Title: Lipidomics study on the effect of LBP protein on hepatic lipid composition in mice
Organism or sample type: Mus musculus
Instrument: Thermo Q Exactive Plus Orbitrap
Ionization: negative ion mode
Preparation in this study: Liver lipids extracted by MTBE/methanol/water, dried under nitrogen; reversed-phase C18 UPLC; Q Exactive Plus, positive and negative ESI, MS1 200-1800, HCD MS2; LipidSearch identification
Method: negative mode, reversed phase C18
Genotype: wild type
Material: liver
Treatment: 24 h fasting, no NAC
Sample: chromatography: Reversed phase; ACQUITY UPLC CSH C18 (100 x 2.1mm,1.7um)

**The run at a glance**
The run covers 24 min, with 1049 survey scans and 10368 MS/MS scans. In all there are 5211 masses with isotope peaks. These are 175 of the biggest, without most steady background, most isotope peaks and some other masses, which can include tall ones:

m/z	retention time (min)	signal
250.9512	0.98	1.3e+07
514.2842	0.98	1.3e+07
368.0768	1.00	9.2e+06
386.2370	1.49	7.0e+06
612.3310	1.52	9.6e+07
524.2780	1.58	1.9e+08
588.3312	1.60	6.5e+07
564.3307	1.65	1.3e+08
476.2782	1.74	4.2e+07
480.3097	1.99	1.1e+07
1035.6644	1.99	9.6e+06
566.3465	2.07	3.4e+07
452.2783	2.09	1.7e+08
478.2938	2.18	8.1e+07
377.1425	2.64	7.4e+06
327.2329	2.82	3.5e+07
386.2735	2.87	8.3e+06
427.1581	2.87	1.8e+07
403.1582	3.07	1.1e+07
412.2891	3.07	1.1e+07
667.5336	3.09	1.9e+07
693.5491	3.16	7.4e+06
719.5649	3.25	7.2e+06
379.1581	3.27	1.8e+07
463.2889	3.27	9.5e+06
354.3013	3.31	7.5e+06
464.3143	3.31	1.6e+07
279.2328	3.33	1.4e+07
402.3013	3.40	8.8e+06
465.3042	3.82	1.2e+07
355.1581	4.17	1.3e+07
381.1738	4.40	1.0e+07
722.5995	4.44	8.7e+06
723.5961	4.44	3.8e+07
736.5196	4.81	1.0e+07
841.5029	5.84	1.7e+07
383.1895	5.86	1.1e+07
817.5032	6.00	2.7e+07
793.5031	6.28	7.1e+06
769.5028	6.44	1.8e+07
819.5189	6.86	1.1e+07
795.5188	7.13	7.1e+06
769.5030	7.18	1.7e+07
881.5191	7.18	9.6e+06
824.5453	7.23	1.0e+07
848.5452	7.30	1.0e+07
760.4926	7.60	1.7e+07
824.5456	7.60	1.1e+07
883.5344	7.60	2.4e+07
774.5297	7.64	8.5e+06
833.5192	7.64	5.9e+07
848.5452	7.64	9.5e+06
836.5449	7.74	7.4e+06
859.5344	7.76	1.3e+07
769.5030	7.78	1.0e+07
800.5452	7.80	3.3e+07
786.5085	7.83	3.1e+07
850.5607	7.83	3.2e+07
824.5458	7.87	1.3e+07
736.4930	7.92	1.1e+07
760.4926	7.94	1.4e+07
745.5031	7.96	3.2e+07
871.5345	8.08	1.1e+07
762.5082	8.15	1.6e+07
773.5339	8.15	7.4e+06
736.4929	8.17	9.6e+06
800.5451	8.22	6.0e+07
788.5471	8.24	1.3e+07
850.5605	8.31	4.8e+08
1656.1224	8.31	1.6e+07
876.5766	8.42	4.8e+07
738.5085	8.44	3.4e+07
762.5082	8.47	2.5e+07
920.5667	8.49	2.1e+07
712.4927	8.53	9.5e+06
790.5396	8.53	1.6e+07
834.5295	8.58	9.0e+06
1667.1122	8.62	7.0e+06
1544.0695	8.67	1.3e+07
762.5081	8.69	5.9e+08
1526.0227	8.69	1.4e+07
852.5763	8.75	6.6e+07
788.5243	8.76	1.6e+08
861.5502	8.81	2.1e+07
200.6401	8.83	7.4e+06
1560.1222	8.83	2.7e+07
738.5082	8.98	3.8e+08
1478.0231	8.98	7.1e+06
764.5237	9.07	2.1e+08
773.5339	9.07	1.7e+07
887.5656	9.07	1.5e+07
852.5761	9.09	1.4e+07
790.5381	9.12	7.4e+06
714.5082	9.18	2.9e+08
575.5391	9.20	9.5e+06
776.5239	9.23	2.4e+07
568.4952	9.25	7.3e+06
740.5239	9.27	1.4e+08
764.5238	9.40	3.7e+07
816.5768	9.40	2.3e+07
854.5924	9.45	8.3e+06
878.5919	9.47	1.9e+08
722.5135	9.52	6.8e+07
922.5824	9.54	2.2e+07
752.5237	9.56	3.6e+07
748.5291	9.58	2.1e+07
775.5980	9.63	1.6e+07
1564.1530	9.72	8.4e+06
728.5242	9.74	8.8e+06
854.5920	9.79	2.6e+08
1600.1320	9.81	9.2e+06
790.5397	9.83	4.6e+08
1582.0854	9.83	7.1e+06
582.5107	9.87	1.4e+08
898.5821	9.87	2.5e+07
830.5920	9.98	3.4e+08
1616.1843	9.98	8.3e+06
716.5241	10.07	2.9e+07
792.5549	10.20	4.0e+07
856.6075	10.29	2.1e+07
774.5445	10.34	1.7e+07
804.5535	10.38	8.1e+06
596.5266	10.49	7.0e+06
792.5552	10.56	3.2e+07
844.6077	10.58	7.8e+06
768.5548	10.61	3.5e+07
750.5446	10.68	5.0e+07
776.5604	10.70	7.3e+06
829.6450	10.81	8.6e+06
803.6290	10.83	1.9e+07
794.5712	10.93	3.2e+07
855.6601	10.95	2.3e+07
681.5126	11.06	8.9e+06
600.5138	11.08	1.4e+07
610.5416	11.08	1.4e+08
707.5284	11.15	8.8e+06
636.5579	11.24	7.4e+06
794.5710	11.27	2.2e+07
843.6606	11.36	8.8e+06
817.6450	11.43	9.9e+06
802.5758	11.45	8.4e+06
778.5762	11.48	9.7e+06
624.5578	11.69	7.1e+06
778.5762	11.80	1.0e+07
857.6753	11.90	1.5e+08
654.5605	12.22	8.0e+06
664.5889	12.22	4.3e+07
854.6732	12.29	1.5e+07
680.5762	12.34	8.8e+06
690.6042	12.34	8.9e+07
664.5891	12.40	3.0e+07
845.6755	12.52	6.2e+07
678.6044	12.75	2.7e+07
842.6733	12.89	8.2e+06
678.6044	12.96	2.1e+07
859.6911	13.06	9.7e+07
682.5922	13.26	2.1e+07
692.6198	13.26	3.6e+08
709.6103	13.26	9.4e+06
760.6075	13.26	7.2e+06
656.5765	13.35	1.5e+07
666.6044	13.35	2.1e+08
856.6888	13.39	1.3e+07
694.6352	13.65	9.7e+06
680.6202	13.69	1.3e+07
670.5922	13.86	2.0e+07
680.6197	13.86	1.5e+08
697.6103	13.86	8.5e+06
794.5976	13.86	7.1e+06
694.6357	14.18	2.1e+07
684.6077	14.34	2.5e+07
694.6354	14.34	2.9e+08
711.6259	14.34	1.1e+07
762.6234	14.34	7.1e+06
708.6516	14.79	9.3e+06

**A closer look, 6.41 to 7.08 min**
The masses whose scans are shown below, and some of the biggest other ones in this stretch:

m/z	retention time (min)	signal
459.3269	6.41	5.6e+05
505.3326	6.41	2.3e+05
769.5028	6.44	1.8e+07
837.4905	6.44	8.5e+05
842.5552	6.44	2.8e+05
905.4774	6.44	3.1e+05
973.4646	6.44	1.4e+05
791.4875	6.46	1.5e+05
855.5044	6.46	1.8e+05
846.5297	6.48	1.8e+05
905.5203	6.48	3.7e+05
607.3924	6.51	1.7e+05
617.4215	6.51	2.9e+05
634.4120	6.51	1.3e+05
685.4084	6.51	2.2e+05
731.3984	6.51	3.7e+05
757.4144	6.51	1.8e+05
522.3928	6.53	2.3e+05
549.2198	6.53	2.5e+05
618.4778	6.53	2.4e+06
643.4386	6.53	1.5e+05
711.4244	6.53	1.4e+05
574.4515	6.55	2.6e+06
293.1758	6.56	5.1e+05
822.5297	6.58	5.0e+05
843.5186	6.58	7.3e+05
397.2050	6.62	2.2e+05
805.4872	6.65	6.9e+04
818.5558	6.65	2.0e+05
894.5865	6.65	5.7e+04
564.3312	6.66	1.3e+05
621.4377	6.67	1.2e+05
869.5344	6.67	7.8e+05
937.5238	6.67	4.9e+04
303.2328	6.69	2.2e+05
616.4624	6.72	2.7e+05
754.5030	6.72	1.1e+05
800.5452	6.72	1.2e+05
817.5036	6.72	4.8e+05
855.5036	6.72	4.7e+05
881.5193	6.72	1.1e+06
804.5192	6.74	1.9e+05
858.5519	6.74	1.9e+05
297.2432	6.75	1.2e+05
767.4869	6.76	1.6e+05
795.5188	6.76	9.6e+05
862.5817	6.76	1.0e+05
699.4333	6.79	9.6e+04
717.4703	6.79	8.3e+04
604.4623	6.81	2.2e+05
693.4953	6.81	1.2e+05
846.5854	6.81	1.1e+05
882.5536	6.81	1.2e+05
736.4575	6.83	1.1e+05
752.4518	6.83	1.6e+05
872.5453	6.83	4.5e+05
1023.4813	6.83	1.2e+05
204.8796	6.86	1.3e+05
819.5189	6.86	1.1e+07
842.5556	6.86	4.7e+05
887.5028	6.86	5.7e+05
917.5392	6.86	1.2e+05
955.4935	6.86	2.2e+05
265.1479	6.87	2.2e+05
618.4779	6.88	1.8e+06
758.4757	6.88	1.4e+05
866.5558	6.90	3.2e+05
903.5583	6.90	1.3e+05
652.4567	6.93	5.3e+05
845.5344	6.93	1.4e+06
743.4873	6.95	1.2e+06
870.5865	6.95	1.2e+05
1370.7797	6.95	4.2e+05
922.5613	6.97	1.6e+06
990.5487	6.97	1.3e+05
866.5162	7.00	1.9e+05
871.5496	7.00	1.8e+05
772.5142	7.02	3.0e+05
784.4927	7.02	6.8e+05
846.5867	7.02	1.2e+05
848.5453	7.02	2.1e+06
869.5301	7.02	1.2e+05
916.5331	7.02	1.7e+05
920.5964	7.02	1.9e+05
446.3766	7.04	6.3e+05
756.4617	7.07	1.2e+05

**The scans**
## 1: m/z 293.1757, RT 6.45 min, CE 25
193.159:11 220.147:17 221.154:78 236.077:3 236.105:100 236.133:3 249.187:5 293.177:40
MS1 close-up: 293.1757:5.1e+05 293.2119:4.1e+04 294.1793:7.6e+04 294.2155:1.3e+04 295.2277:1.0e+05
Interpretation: Ion formula C17H25O4-; adduct and structure open. Estimated probability 1.00.
Annotated peaks: 193.159: C13H21O- | 220.147: C14H20O2-• | 221.154: C14H21O2- | 236.105: C13H16O4-• | 249.187: C16H25O2- | 293.177: C17H25O4- (precursor)

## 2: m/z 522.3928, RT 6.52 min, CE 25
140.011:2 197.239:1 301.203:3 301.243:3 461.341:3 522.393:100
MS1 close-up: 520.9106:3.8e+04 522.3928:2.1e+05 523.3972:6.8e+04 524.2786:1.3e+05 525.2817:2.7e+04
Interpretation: Ion formula C27H57NO6P-; adduct and structure open.

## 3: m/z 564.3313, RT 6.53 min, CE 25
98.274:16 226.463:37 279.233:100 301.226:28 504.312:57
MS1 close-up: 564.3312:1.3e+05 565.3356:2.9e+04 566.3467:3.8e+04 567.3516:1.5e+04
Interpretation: Likely formula C26H50NO7P ([M+HCOO]-, ion C27H51NO9P-). Estimated probability 0.98.
Annotated peaks: 279.233: C18H31O2-

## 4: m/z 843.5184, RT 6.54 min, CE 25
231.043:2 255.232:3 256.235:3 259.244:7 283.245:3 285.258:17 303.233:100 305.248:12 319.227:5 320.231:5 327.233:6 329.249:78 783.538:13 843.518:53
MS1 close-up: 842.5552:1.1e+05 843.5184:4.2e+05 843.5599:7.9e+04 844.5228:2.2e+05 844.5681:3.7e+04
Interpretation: Ion formula C48H76O10P-; adduct and structure open. Estimated probability 1.00.
Annotated peaks: 259.244: C19H31- | 285.258: C21H33- | 303.233: C20H31O2- | 305.248: C20H33O2- | 319.227: C20H31O3- | 327.233: C22H31O2- | 329.249: C22H33O2- | 843.518: C48H76O10P- (precursor)

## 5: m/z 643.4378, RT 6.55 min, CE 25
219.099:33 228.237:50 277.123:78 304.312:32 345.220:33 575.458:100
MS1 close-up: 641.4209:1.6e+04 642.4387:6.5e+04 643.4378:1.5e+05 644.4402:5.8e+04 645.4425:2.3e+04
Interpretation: Best ion formula, uncertain: C34H63N2O7S-. This scan alone may not settle the call.

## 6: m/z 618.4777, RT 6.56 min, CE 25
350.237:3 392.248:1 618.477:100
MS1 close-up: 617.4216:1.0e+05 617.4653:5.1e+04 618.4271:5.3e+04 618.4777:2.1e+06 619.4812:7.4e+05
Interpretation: Likely formula C34H69NO6S ([M-H]-, ion C34H68NO6S-). Estimated probability 0.99. Likely class: Fatty Acyls.
Chance of each structure for C34H69NO6S [M-H]-: Sulfobacin A, CC(C)CCCCCCCCCCCC(O)CC(=O)NC(CS(=O)(=O)O)C(O)CCCCCCCCCCCC(C)C: 0.39 | other: 0.61
Annotated peaks: 350.237: C17H36NO4S- | 392.248: C19H38NO5S- | 618.477: C34H68NO6S- (precursor)

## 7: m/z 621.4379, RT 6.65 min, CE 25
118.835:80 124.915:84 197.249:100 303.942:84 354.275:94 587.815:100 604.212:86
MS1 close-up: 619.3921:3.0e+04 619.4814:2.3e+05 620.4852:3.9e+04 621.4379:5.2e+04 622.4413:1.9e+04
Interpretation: Best ion formula, uncertain: C36H61O8-.

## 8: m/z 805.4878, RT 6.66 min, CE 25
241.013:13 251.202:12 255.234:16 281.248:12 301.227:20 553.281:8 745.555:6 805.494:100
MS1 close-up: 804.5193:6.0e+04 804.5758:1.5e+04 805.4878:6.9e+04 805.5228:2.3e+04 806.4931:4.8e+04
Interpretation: The fragments point to phosphatidylinositol: PI 16:0_16:2, C41H75O13P, [M-H]-.
Annotated peaks: 241.013: C6H10O8P- | 251.202: C16H27O2- | 255.234: C16H31O2- | 281.248: C18H33O2- | 805.494: C41H74O13P- (precursor)

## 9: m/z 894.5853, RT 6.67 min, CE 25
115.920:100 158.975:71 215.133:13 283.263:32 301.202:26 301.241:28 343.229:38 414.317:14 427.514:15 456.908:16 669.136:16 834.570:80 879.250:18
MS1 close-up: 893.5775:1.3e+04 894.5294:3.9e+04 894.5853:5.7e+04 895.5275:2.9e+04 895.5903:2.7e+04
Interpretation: Ion formula C49H85NO11P-; adduct and structure open. Some main peaks are unassigned, so the spectrum may be mixed.

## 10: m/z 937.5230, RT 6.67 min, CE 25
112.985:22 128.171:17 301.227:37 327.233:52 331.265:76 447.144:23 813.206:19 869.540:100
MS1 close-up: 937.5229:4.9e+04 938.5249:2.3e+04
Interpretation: Best ion formula, uncertain: C51H79NaO12P-. Another ion of the same compound would help confirm this. Estimated probability 0.57.
Annotated peaks: 112.985: C2H2NaO4- | 327.233: C22H31O2- | 331.265: C22H35O2- | 447.144: C26H23O7-

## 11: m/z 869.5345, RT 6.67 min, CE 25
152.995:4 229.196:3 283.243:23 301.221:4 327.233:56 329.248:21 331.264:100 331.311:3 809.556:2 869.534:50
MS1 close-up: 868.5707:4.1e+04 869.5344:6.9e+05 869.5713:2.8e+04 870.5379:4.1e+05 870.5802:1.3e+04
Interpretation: phosphatidylglycerol (or its isomer BMP); PG 44:10; C50H79O10P; [M-H]-.
Annotated peaks: 283.243: C21H31- | 327.233: C22H31O2- | 329.248: C22H33O2- | 331.264: C22H35O2- | 869.534: C50H78O10P- (precursor)

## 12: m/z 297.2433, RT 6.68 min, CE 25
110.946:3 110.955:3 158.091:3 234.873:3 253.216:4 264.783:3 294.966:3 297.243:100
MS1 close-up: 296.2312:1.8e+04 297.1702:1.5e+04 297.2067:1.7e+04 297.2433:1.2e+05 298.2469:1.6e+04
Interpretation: Best ion formula, uncertain: C18H33O3-. This scan alone may not settle the call.

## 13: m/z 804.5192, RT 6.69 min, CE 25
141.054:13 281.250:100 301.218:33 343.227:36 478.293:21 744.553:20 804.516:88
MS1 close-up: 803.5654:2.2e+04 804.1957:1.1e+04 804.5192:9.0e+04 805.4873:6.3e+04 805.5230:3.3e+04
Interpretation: Ion formula C45H75NO9P-; adduct and structure open.

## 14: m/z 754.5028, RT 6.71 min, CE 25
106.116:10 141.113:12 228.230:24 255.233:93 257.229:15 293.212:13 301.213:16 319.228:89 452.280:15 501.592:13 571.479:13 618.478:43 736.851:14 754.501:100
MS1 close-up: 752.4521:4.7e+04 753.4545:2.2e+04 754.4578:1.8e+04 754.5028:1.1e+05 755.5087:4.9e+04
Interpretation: Likely formula C41H74NO9P ([M-H]-, ion C41H73NO9P-). Estimated probability 0.96.
Annotated peaks: 255.233: C16H31O2- | 293.212: C18H29O3- | 319.228: C20H31O3- | 618.478: C38H67O4P-• | 754.501: C41H73NO9P- (precursor)

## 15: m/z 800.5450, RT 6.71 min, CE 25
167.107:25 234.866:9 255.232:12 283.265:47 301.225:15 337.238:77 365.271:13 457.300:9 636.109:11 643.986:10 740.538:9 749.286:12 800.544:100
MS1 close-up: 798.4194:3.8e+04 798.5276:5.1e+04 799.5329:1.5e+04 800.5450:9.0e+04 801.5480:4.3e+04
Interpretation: Likely formula C43H80NO10P ([M-H]-, ion C43H79NO10P-).

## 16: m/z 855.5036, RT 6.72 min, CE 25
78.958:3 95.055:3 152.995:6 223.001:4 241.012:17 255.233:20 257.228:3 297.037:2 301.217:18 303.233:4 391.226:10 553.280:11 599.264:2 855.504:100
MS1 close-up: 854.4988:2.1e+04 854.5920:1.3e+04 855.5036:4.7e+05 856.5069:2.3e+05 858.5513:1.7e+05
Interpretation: Level 3: PI 16:0_20:5 | C45H77O13P | [M-H]-.
Annotated peaks: 152.995: C3H6O5P- | 223.001: C6H8O7P- | 241.012: C6H10O8P- | 255.233: C16H31O2- | 257.228: C19H29- | 297.037: C9H14O9P- | 301.217: C20H29O2- | 303.233: C20H31O2- | 391.226: C19H36O6P- | 599.264: C29H44O11P- | 855.504: C45H76O13P- (precursor)

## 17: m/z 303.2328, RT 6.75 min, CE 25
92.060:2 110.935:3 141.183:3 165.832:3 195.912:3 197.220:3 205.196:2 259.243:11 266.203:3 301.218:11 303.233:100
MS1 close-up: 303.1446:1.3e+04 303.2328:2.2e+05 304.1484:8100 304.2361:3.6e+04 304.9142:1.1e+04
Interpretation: Ion formula C20H31O2-; adduct and structure open. May be an in-source fragment.

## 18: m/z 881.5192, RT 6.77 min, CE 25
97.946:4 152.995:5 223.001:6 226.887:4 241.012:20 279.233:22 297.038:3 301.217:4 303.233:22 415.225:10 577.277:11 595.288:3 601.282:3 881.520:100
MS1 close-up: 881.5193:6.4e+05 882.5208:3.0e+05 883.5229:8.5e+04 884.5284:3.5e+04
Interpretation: Lipid: PI 18:2_20:4 (C47H79O13P, [M-H]-).
Annotated peaks: 152.995: C3H6O5P- | 223.001: C6H8O7P- | 241.012: C6H10O8P- | 279.233: C18H31O2- | 297.038: C9H14O9P- | 301.217: C20H29O2- | 303.233: C20H31O2- | 415.225: C21H36O6P- | 577.277: C27H46O11P- | 595.288: C27H48O12P- | 881.520: C47H78O13P- (precursor)

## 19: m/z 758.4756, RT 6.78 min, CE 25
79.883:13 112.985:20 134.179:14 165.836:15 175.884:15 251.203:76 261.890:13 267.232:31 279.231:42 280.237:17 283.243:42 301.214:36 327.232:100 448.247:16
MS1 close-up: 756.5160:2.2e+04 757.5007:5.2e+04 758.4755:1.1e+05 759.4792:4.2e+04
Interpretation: Ion formula C43H69NO8P-; adduct and structure open. This scan alone may not settle the call.

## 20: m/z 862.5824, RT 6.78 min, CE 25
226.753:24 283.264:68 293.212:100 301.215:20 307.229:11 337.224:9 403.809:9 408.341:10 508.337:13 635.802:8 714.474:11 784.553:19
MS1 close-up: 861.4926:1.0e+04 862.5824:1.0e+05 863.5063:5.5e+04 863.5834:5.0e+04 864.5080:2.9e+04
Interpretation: Likely formula C44H84NO10P ([M+HCOO]-, ion C45H85NO12P-). Estimated probability 0.86. Likely class: Glycerophospholipids.
Annotated peaks: 283.264: C18H35O2- | 293.212: C18H29O3- | 337.224: C16H33O7-

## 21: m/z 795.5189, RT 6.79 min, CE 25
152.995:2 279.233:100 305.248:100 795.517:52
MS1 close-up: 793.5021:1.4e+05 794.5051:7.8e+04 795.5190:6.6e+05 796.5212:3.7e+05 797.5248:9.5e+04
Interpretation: PG 18:2_20:3, C44H77O10P, [M-H]-; phosphatidylglycerol (or its isomer BMP) by its class-specific fragments.
Annotated peaks: 279.233: C18H31O2- | 305.248: C20H33O2- | 795.517: C44H76O10P- (precursor)

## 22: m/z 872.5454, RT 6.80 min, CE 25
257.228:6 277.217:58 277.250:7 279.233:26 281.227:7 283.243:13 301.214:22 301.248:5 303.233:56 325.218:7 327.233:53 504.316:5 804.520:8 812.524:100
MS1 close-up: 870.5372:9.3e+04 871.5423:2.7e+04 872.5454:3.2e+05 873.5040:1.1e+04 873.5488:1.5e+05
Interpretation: PC 18:3_22:6, C48H78NO8P, [M+HCOO]-; phosphatidylcholine by its class-specific fragments.
Annotated peaks: 257.228: C19H29- | 277.217: C18H29O2- | 279.233: C18H31O2- | 281.227: C21H29- | 283.243: C21H31- | 303.233: C20H31O2- | 325.218: C22H29O2- | 327.233: C22H31O2- | 812.524: C47H75NO8P-

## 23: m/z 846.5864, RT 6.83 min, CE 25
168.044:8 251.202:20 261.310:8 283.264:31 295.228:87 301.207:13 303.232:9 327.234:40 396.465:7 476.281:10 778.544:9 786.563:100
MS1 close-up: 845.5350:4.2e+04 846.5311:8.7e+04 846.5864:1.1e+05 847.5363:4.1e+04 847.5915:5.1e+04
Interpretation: Likely the lipid PC 36:2;O (C44H84NO9P, [M+HCOO]-). Estimated probability 0.83.
Annotated peaks: 168.044: C4H11NO4P- | 251.202: C16H27O2- | 283.264: C18H35O2- | 295.228: C18H31O3- | 303.232: C20H31O2- | 327.234: C22H31O2- | 786.563: C43H81NO9P-

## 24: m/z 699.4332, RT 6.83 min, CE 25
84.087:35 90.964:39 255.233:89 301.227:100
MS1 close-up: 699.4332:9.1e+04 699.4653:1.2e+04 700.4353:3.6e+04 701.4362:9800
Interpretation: Best ion formula, uncertain: C37H63O12-. Some main peaks are unassigned, so the spectrum may be mixed.

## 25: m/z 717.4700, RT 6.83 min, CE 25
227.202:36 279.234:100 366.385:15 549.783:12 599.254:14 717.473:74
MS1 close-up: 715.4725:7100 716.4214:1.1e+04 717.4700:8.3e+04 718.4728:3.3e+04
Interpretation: Best ion formula, uncertain: C38H70O10P-. Estimated probability 0.64.
Annotated peaks: 227.202: C14H27O2- | 279.234: C18H31O2- | 717.473: C38H70O10P- (precursor)

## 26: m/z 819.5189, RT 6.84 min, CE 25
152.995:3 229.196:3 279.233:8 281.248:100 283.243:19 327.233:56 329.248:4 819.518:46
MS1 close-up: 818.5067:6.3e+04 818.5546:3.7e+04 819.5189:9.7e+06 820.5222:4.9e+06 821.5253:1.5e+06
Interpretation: [M-H]- of PG 18:1_22:6, C46H77O10P (rule-based lipid annotation). Double-bond positions are not determined.
Annotated peaks: 279.233: C18H31O2- | 281.248: C18H33O2- | 283.243: C21H31- | 327.233: C22H31O2- | 329.248: C22H33O2- | 819.518: C46H76O10P- (precursor)

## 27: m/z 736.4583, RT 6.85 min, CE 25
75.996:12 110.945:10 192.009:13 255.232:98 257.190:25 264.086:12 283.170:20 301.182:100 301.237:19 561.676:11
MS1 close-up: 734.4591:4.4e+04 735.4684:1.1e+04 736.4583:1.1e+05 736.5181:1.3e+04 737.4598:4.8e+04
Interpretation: No annotation.

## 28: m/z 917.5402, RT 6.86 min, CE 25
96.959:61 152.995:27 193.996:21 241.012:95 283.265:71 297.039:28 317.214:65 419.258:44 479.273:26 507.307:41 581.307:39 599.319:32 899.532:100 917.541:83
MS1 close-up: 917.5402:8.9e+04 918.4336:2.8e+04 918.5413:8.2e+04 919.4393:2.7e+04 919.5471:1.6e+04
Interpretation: Ion formula C47H82O15P-; adduct and structure open.

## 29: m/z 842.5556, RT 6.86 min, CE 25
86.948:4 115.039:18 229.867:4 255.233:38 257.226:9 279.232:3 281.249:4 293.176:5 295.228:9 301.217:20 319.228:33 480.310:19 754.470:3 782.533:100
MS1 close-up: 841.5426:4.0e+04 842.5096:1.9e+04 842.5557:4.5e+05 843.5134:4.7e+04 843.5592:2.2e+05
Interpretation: Likely formula C44H80NO9P ([M+HCOO]-, ion C45H81NO11P-). Estimated probability 0.97.
Annotated peaks: 115.039: C5H7O3- | 255.233: C16H31O2- | 257.226: C19H29- | 281.249: C18H33O2- | 293.176: C17H25O4- | 295.228: C18H31O3- | 301.217: C20H29O2- | 319.228: C20H31O3- | 480.310: C23H47NO7P- | 782.533: C43H77NO9P-

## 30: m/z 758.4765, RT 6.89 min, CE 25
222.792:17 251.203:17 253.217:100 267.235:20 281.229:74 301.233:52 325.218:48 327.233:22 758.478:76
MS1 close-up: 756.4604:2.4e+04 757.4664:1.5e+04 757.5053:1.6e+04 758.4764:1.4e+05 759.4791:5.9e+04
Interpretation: Likely formula C43H70NO8P ([M-H]-, ion C43H69NO8P-).

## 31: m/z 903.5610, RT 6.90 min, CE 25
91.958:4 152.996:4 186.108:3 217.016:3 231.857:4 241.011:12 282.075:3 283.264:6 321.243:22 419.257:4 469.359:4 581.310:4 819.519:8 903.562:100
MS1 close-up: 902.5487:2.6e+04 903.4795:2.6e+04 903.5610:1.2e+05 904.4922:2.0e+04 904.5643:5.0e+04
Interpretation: Lipid PI 38:3;O (C47H85O14P, [M-H]-); chains and positions are not fixed. Estimated probability 1.00.
Annotated peaks: 152.996: C3H6O5P- | 241.011: C6H10O8P- | 282.075: C13H14O7-• | 283.264: C18H35O2- | 321.243: C20H33O3- | 419.257: C21H40O6P- | 581.310: C27H50O11P- | 819.519: C46H76O10P- | 903.562: C47H84O14P- (precursor)

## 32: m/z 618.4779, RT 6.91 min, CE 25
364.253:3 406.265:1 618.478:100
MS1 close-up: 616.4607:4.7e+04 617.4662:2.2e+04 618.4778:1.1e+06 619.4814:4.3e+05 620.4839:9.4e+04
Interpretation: Best ion formula, uncertain: C34H68NO6S-. This scan alone may not settle the call. Estimated probability 0.79.
Chance of each structure for C34H69NO6S [M-H]-: Sulfobacin A, CC(C)CCCCCCCCCCCC(O)CC(=O)NC(CS(=O)(=O)O)C(O)CCCCCCCCCCCC(C)C: 0.30 | CCCCCCCCCCCCCCCC(O)C(=O)NC(CS(=O)(=O)O)C(O)CCCCCCCCCCCCCC: 0.05 | other: 0.65
Annotated peaks: 364.253: C18H38NO4S- | 618.478: C34H68NO6S- (precursor)

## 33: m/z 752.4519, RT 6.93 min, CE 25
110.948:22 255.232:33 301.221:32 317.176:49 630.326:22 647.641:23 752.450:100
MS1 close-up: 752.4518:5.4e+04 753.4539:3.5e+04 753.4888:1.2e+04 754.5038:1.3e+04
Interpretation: Best ion formula, uncertain: C40H67NO10P-.

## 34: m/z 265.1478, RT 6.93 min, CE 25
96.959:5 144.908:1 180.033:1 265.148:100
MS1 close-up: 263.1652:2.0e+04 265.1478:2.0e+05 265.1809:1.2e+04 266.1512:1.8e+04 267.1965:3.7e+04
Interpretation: Best ion formula, uncertain: C12H25O4S-.

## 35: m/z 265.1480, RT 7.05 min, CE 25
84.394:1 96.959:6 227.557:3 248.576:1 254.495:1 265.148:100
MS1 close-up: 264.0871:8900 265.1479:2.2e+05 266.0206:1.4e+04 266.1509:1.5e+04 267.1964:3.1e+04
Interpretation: Reads as inorganic or metal-containing ion. This scan alone may not settle the call. Estimated probability 0.78.

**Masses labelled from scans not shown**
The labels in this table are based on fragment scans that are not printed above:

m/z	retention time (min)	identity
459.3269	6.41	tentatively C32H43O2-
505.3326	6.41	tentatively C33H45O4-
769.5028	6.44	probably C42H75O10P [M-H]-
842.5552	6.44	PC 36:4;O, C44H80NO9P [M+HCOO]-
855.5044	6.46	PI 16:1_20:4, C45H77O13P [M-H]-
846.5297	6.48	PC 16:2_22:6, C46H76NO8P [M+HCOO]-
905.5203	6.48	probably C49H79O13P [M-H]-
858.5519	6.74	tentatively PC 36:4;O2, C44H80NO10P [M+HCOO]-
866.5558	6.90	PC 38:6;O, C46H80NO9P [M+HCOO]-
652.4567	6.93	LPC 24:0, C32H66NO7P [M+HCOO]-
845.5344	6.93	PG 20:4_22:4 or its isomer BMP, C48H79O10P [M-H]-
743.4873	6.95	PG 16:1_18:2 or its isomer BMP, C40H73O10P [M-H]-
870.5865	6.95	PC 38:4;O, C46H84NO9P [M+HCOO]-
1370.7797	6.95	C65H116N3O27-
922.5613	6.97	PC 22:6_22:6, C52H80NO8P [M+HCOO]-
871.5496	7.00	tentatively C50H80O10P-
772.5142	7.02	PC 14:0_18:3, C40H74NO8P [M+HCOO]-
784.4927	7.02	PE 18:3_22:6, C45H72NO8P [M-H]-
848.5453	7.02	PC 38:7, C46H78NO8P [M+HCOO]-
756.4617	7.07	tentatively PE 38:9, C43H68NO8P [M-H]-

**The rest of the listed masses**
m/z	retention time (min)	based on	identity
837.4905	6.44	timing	probably [M-H+HCOONa]- of the molecule that gives 769.5028 (C42H75O10P)
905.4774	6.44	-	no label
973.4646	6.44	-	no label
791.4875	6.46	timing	probably [M+Na-2H]- of the molecule that gives 769.5028 (C42H75O10P)
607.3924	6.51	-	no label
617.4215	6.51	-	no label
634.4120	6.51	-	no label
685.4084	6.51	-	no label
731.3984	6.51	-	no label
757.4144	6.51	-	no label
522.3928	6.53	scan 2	probably C27H57NO6P-
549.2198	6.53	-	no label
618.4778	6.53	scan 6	probably C34H69NO6S [M-H]-
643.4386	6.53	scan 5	tentatively C34H63N2O7S-
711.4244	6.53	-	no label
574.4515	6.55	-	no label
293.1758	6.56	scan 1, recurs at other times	C17H25O4- (perhaps background, or a peak's tail)
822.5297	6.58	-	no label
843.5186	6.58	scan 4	C48H76O10P-
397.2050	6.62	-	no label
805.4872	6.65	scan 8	PI 16:0_16:2, C41H75O13P [M-H]-
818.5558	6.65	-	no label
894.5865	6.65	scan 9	probably C49H85NO11P- (the spectrum may be mixed)
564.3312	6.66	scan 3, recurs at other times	probably C26H50NO7P [M+HCOO]- (perhaps background, or a peak's tail)
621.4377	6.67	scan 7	tentatively C36H61O8-
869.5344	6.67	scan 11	PG 44:10 or its isomer BMP, C50H79O10P [M-H]-
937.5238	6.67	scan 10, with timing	probably [M-H+HCOONa]- of the molecule that gives 869.5344 (PG 44:10 or its isomer BMP)
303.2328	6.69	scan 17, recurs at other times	probably C20H31O2- (perhaps background, or a peak's tail)
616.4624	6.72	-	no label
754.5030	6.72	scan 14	probably C41H74NO9P [M-H]-
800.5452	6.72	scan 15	probably C43H80NO10P [M-H]-
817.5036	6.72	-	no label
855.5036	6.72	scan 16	PI 16:0_20:5, C45H77O13P [M-H]-
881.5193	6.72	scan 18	PI 18:2_20:4, C47H79O13P [M-H]-
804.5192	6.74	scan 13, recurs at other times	probably C45H75NO9P- (perhaps background, or a peak's tail)
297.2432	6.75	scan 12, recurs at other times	tentatively C18H33O3- (perhaps background, or a peak's tail)
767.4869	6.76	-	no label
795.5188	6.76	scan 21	PG 18:2_20:3 or its isomer BMP, C44H77O10P [M-H]-
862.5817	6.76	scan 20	probably C44H84NO10P [M+HCOO]-
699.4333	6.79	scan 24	tentatively C37H63O12- (the spectrum may be mixed)
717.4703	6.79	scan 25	tentatively C38H70O10P-
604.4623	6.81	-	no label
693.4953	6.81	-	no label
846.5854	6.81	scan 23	likely PC 36:2;O, C44H84NO9P [M+HCOO]-
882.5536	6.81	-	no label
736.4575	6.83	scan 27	no label
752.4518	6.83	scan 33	tentatively C40H67NO10P-
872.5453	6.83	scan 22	PC 18:3_22:6, C48H78NO8P [M+HCOO]-
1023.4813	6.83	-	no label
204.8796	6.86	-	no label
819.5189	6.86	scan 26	PG 18:1_22:6 or its isomer BMP, C46H77O10P [M-H]-
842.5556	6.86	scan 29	probably C44H80NO9P [M+HCOO]-
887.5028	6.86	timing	probably [M-H+HCOONa]- of the molecule that gives 819.5189 (PG 18:1_22:6 or its isomer BMP)
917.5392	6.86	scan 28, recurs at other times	probably C47H82O15P- (perhaps background, or a peak's tail)
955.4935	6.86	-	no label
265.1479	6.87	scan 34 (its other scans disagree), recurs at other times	tentatively C12H25O4S- (perhaps background, or a peak's tail)
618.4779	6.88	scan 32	tentatively C34H68NO6S-
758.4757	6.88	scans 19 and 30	probably C43H70NO8P [M-H]-
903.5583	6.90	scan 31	PI 38:3;O, C47H85O14P [M-H]-
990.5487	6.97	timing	probably [M+HCOO+HCOONa]- of the molecule that gives 922.5613 (PC 22:6_22:6)
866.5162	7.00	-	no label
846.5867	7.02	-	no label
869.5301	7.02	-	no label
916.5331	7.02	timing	probably [M+HCOO+HCOONa]- of the molecule that gives 848.5453 (PC 38:7)
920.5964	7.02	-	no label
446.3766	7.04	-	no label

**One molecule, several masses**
- At 6.44 min, 3 masses probably come from one molecule, C42H75O10P: 769.5028 [M-H]-, 791.4875 [M+Na-2H]- and 837.4905 [M-H+HCOONa]-.
- At 6.67 min, 2 masses probably come from one molecule, PG 44:10 or its isomer BMP (C50H79O10P): 869.5344 [M-H]- and 937.5238 [M-H+HCOONa]-.
- At 6.86 min, 2 masses probably come from one molecule, PG 18:1_22:6 or its isomer BMP (C46H77O10P): 819.5189 [M-H]- and 887.5028 [M-H+HCOONa]-.
- At 6.97 min, 2 masses probably come from one molecule, PC 22:6_22:6 (C52H80NO8P): 922.5613 [M+HCOO]- and 990.5487 [M+HCOO+HCOONa]-.
- At 7.02 min, 2 masses probably come from one molecule, PC 38:7 (C46H78NO8P): 848.5453 [M+HCOO]- and 916.5331 [M+HCOO+HCOONa]-.